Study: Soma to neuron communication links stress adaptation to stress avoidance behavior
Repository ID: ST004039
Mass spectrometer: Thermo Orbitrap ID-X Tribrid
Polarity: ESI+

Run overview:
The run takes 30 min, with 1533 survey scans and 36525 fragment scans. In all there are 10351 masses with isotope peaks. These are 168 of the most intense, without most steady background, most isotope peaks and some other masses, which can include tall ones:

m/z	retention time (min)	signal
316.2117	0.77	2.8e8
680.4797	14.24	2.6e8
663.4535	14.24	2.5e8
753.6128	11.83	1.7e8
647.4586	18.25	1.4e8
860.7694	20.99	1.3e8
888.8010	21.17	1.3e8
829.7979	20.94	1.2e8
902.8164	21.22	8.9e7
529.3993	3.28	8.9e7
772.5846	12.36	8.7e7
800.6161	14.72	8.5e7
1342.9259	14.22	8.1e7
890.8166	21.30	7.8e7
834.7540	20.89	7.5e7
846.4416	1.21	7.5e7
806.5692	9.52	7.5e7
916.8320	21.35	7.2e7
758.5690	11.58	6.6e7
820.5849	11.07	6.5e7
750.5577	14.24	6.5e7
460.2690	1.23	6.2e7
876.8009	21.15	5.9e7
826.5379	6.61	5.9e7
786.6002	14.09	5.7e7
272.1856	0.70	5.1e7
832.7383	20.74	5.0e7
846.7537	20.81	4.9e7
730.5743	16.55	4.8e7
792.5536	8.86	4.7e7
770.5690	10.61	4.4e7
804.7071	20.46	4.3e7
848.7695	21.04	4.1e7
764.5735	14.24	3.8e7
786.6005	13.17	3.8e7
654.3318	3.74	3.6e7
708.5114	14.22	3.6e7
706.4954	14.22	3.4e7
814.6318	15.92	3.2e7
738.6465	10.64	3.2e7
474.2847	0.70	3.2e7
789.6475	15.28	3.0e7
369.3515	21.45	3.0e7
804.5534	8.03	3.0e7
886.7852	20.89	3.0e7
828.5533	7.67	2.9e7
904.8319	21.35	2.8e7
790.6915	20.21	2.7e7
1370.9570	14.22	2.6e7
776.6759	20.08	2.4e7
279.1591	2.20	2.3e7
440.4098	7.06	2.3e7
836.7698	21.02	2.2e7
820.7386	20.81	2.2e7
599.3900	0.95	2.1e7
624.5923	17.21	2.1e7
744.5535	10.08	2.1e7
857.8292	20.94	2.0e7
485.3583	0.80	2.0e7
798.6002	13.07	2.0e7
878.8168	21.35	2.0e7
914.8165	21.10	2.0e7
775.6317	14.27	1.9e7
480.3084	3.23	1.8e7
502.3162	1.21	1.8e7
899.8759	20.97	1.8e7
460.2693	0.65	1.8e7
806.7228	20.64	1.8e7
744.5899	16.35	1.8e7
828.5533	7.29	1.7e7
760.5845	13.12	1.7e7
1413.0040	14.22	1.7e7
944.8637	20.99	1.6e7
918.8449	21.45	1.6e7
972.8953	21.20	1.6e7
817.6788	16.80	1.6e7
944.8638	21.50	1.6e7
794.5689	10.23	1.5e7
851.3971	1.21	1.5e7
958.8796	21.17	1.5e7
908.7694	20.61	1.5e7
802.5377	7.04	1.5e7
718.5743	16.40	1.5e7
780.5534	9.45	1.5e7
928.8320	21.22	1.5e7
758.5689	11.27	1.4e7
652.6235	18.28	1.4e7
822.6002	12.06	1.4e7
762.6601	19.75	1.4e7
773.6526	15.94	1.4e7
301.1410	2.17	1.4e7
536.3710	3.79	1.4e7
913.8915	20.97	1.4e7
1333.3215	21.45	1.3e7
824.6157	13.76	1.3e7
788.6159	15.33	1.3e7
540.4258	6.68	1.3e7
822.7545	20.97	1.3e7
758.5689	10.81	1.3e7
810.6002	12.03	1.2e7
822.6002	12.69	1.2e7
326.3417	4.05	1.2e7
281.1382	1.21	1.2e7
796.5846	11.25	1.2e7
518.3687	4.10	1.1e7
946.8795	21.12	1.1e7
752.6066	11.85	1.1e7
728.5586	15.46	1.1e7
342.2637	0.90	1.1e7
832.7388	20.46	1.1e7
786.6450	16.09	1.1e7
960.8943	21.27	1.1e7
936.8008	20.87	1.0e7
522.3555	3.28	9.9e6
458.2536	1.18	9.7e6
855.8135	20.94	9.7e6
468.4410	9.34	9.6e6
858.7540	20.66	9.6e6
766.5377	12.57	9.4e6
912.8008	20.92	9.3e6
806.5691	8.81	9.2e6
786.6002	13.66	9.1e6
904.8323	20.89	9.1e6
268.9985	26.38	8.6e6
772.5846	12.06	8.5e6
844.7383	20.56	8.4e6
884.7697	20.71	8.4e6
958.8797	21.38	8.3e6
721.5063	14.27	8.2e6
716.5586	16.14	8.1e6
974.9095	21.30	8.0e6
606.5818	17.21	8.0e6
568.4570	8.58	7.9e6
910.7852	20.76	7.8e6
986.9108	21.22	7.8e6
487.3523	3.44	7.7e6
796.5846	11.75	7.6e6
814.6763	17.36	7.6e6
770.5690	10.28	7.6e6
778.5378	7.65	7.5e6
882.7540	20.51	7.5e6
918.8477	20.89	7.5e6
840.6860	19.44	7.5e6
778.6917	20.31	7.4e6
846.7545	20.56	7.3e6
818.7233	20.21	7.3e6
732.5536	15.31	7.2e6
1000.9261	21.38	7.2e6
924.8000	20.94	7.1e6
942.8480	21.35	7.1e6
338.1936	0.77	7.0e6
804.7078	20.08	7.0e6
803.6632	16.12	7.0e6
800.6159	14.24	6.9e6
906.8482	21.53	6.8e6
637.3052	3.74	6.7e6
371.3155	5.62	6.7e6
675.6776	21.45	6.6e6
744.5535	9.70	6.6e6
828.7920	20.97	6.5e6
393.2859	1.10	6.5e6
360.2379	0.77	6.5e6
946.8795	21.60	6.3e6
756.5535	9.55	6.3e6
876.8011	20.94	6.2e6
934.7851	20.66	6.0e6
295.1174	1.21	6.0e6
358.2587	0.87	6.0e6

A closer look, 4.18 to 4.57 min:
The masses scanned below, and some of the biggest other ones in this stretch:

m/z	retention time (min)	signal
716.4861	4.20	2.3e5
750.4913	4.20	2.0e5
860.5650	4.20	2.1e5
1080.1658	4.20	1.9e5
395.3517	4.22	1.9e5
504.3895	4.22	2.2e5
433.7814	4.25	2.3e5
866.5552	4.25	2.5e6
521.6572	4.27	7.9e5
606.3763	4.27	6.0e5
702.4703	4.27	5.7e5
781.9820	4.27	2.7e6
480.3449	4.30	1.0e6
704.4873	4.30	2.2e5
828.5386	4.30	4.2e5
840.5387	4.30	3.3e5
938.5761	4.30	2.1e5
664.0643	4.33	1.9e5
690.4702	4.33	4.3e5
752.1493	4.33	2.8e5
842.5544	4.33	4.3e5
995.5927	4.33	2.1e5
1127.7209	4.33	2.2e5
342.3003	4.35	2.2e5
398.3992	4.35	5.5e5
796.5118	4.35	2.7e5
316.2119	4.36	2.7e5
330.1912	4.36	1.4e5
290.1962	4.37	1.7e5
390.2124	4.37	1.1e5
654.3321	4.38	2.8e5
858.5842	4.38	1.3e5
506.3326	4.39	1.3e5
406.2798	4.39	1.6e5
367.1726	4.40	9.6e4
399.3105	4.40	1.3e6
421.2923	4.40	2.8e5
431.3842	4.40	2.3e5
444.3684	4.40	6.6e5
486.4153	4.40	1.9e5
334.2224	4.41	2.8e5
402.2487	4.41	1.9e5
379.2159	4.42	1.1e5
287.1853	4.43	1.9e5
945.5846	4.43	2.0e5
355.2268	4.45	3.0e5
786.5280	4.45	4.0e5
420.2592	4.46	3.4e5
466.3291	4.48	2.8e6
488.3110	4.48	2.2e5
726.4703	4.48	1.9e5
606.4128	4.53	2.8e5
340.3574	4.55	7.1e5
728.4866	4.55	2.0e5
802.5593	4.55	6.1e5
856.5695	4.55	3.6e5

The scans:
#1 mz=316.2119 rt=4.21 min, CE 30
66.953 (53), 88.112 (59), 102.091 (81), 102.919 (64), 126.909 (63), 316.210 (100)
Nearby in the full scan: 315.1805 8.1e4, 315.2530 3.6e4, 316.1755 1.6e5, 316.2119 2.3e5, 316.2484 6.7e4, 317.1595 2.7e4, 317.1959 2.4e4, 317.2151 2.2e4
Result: Tentative composition C16H30NO5+. This scan alone may not settle the call. The spectrum may be mixed.

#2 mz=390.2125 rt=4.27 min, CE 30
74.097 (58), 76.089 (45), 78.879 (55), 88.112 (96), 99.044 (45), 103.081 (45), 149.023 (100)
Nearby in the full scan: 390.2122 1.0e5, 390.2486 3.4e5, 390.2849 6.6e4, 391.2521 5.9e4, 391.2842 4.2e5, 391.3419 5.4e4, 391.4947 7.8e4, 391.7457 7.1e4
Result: Tentative composition C18H32NO8+. The call may need more than this one scan. (p = 0.67) The spectrum may be mixed.
Peak formulas, by exact mass: m/z 99.044 C5H7O2+; m/z 149.023 C8H5O3+

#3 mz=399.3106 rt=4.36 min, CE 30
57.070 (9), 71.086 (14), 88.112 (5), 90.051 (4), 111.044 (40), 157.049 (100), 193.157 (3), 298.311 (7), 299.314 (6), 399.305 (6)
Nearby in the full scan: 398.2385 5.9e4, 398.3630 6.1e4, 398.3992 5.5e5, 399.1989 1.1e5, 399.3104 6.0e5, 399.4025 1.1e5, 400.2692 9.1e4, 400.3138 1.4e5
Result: Ion C23H43O5+, likely [M+H]+ of C23H42O5; structure open. (p = 0.97).
Peak formulas, by exact mass: m/z 57.070 C4H9+; m/z 71.086 C5H11+; m/z 111.044 C6H7O2+; m/z 157.049 C7H9O4+

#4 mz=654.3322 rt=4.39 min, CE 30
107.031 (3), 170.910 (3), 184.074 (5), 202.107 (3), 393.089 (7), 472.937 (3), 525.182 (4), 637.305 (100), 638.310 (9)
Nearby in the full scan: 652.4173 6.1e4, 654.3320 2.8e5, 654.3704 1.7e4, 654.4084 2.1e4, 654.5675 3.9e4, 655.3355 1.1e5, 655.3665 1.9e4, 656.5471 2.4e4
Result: Mass differences fit NH3 to 637.305. Candidate ion formulas, none certain: C39H45FN3O5+, score 0.11. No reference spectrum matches.

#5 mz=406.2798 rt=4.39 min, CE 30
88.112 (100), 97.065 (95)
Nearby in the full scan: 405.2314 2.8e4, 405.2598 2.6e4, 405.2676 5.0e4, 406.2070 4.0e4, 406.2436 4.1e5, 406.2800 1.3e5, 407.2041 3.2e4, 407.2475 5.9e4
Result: Tentative composition C20H40NO7+. This scan alone may not settle the call. (p = 0.82) The spectrum may be mixed.
Peak formulas, by exact mass: m/z 88.112 C5H14N+; m/z 97.065 C6H9O+

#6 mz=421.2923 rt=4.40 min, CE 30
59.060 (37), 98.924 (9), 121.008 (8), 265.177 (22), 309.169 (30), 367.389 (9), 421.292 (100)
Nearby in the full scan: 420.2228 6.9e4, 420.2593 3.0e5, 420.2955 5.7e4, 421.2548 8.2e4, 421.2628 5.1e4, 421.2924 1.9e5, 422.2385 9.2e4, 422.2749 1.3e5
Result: Appears at about the same time as scan 3, and the two masses fit one molecule, C23H42O5, as [M+H]+ there and [M+Na]+ here. The ion is then C23H42NaO5+.

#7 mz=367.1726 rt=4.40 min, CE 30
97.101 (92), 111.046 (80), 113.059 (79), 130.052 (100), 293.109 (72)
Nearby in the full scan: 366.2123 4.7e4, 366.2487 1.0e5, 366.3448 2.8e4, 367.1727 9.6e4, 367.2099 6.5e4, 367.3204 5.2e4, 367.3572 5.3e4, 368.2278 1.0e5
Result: Ion formula C17H28NaO7+; adduct and structure open. Another ion of the same compound would help confirm this. Some main peaks are unassigned, so the spectrum may be mixed. The spectrum may be mixed.

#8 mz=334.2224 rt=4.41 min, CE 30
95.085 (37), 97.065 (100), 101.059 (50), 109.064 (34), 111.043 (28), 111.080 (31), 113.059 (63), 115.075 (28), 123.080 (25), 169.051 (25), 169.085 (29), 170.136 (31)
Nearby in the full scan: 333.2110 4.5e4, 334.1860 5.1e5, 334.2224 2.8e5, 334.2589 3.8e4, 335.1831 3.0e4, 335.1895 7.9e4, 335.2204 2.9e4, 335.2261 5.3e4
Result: Ion C16H32NO6+, likely [M+NH4]+ of C16H28O6; structure open. (p = 0.74) The spectrum may be mixed.
Peak formulas, by exact mass: m/z 95.085 C7H11+; m/z 97.065 C6H9O+; m/z 101.059 C5H9O2+; m/z 109.064 C7H9O+; m/z 111.080 C7H11O+; m/z 113.059 C6H9O2+; m/z 115.075 C6H11O2+; m/z 123.080 C8H11O+; m/z 169.085 C9H13O3+

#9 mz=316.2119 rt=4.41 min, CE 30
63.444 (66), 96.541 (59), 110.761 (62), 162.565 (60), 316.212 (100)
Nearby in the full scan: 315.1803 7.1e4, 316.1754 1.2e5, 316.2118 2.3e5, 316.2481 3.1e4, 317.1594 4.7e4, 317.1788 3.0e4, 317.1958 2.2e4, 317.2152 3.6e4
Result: Tentative composition C16H30NO5+. This scan alone may not settle the call. Some main peaks are unassigned, so the spectrum may be mixed.

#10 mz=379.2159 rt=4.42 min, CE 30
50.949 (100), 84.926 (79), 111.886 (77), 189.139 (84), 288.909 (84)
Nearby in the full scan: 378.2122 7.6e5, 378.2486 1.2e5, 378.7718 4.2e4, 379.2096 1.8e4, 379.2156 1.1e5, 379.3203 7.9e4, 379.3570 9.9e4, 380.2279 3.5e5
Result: Tentative composition C17H32NO8+. The selected precursor is its M+1 isotope peak. The spectrum may be mixed.

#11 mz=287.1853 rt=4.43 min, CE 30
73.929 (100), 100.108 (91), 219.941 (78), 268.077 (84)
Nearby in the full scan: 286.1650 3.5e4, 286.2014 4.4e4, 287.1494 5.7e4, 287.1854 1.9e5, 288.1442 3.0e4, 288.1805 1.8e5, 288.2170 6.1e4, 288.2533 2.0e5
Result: Tentative composition C15H27O5+. Another ion of the same compound would help confirm this. Some main peaks are unassigned, so the spectrum may be mixed.

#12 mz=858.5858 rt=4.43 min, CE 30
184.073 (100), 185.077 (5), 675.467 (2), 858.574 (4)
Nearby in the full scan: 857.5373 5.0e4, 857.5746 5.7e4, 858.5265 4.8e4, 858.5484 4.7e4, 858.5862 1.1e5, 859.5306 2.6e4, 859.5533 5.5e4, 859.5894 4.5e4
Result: Tentative composition C46H85NO11P+. (p = 0.80).
Peak formulas, by exact mass: m/z 184.073 C5H15NO4P+

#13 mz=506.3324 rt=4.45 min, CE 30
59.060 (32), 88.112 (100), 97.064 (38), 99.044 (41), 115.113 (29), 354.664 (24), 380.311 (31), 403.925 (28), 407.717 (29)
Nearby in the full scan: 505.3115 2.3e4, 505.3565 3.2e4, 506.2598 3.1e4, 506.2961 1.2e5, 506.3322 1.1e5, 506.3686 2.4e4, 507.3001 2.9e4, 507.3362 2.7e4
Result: Low-mass fragments fit 99.044 C5H7O2+, 88.112 C5H14N+, 59.060 C2H7N2+. No confident formula. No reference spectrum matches. The spectrum may be mixed.

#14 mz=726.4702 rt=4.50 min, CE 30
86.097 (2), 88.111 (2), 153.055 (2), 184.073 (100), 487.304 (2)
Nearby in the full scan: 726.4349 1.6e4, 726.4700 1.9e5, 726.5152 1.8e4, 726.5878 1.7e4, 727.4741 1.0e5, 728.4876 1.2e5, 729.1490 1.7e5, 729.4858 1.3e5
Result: A weak lead: PS O-33:5, C39H68NO9P, [M+H]+. This scan alone may not settle the call. (p = 0.66).
Peak formulas, by exact mass: m/z 184.073 C5H15NO4P+

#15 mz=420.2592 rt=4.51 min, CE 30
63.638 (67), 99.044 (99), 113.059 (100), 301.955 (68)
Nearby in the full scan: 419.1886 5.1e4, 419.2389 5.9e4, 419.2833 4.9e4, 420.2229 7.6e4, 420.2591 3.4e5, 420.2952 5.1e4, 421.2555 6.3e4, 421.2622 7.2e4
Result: Tentative composition C20H38NO8+. (p = 0.89).
Peak formulas, by exact mass: m/z 99.044 C5H7O2+; m/z 113.059 C6H9O2+

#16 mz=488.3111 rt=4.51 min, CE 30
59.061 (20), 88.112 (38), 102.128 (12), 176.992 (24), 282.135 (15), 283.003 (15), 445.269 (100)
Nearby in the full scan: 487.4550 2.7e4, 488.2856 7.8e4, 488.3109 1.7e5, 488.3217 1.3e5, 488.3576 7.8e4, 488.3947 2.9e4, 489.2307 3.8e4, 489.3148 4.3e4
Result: A weak lead: LPE O-18:1, C23H48NO6P, [M+Na]+. (p = 0.54) The spectrum may be mixed.
Peak formulas, by exact mass: m/z 88.112 C5H14N+; m/z 102.128 C6H16N+; m/z 176.992 C3H7NaO5P+; m/z 445.269 C21H43NaO6P+ loss of C2H5N

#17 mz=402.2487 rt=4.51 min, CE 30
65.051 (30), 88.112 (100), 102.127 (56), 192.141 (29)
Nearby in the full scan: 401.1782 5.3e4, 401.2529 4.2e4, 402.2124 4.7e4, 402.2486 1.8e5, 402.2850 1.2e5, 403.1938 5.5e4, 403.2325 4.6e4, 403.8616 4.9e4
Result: Tentative composition C20H36NO7+. Another ion of the same compound would help confirm this. (p = 0.87) The spectrum may be mixed.
Peak formulas, by exact mass: m/z 88.112 C5H14N+; m/z 102.127 C6H16N+

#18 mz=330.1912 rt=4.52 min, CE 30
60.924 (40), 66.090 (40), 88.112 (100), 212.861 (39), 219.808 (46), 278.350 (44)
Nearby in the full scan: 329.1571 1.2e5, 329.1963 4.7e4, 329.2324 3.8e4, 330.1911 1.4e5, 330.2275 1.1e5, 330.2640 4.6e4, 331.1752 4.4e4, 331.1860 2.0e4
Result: Tentative composition C16H28NO6+. Some main peaks are unassigned, so the spectrum may be mixed. The spectrum may be mixed.

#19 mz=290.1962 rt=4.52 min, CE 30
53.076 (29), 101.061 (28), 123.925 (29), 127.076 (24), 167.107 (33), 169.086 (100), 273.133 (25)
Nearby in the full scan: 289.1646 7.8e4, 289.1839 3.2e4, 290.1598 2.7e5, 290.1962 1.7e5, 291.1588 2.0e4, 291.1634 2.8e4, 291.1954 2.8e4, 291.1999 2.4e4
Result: Tentative composition C14H28NO5+. This scan alone may not settle the call. Some main peaks are unassigned, so the spectrum may be mixed. The spectrum may be mixed.

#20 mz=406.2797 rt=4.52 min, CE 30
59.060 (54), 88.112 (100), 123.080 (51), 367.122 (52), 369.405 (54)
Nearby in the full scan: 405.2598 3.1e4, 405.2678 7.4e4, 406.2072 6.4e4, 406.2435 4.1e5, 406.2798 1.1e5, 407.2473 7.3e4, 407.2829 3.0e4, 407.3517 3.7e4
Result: Tentative composition C20H40NO7+. This scan alone may not settle the call. Some main peaks are unassigned, so the spectrum may be mixed. The spectrum may be mixed.

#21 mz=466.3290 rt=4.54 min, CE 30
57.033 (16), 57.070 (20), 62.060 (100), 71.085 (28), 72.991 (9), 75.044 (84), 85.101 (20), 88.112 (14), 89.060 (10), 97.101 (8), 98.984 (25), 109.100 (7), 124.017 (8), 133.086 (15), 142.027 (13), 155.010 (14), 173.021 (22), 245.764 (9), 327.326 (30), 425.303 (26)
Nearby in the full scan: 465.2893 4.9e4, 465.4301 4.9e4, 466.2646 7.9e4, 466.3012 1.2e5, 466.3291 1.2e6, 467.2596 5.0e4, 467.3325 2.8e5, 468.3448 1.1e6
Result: Elutes with scan 16, and together they fit one molecule, C23H48NO6P, as [M+Na]+ there and [M+H]+ here. A weak lead: LPE O-18:1, C23H48NO6P, [M+H]+. (p = 0.58).
Peak formulas, by exact mass: m/z 57.033 C3H5O+; m/z 57.070 C4H9+; m/z 62.060 C2H8NO+; m/z 71.085 C5H11+; m/z 75.044 C3H7O2+; m/z 85.101 C6H13+; m/z 88.112 C5H14N+; m/z 97.101 C7H13+; m/z 98.984 H4O4P+; m/z 142.027 C2H9NO4P+; m/z 155.010 C3H8O5P+; m/z 173.021 C3H10O6P+; m/z 327.326 C21H43O2+; m/z 425.303 C21H46O6P+ loss of C2H3N

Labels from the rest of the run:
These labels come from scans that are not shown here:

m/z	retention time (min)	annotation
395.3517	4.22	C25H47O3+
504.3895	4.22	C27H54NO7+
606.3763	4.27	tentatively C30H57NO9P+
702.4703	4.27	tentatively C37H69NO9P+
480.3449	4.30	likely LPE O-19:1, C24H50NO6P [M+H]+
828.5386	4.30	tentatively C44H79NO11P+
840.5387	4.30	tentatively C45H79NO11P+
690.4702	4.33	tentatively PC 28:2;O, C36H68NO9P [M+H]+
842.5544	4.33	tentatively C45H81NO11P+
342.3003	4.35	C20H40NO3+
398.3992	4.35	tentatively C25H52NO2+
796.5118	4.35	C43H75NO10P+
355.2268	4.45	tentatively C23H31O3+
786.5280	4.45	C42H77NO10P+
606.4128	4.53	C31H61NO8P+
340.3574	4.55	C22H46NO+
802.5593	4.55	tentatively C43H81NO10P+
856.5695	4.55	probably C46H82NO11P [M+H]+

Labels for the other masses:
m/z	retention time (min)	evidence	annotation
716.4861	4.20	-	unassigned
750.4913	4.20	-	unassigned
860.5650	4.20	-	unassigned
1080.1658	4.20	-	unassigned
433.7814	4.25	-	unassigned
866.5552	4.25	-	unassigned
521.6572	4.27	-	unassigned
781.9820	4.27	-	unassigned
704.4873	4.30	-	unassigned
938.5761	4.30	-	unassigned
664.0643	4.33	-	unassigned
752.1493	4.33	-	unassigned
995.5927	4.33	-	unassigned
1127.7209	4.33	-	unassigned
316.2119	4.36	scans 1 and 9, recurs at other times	tentatively C16H30NO5+ (the spectrum may be mixed) (perhaps background, or a peak's tail)
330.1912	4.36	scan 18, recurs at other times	tentatively C16H28NO6+ (the spectrum may be mixed) (perhaps background, or a peak's tail)
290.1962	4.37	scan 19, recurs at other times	tentatively C14H28NO5+ (the spectrum may be mixed) (perhaps background, or a peak's tail)
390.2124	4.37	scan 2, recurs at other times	tentatively C18H32NO8+ (the spectrum may be mixed) (perhaps background, or a peak's tail)
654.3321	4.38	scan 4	unassigned
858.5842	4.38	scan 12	tentatively C46H85NO11P+
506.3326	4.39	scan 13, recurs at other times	unassigned (perhaps background, or a peak's tail)
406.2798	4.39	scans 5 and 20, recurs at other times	tentatively C20H40NO7+ (the spectrum may be mixed) (perhaps background, or a peak's tail)
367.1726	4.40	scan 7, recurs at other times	probably C17H28NaO7+ (the spectrum may be mixed) (perhaps background, or a peak's tail)
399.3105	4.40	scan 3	probably C23H42O5 [M+H]+
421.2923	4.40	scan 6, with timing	probably [M+Na]+ of the molecule that gives 399.3105 (C23H42O5)
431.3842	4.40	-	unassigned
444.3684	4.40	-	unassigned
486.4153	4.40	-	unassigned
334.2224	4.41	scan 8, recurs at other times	probably C16H28O6 [M+NH4]+ (the spectrum may be mixed) (perhaps background, or a peak's tail)
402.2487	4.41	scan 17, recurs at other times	tentatively C20H36NO7+ (the spectrum may be mixed) (perhaps background, or a peak's tail)
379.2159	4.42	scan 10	perhaps an isotope peak of C17H32NO8+
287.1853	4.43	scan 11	tentatively C15H27O5+ (the spectrum may be mixed)
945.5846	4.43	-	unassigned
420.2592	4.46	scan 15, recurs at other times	tentatively C20H38NO8+ (perhaps background, or a peak's tail)
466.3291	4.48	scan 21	tentatively LPE O-18:1, C23H48NO6P [M+H]+
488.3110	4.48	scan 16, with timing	probably [M+Na]+ of the molecule that gives 466.3291 (tentatively LPE O-18:1)
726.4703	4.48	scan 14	tentatively PS O-33:5, C39H68NO9P [M+H]+
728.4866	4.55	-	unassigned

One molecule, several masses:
- At 4.40 min, 2 masses probably come from one molecule, C23H42O5: 399.3105 [M+H]+ and 421.2923 [M+Na]+.
- At 4.48 min, 2 masses probably come from one molecule, tentatively LPE O-18:1 (C23H48NO6P): 466.3291 [M+H]+ and 488.3110 [M+Na]+.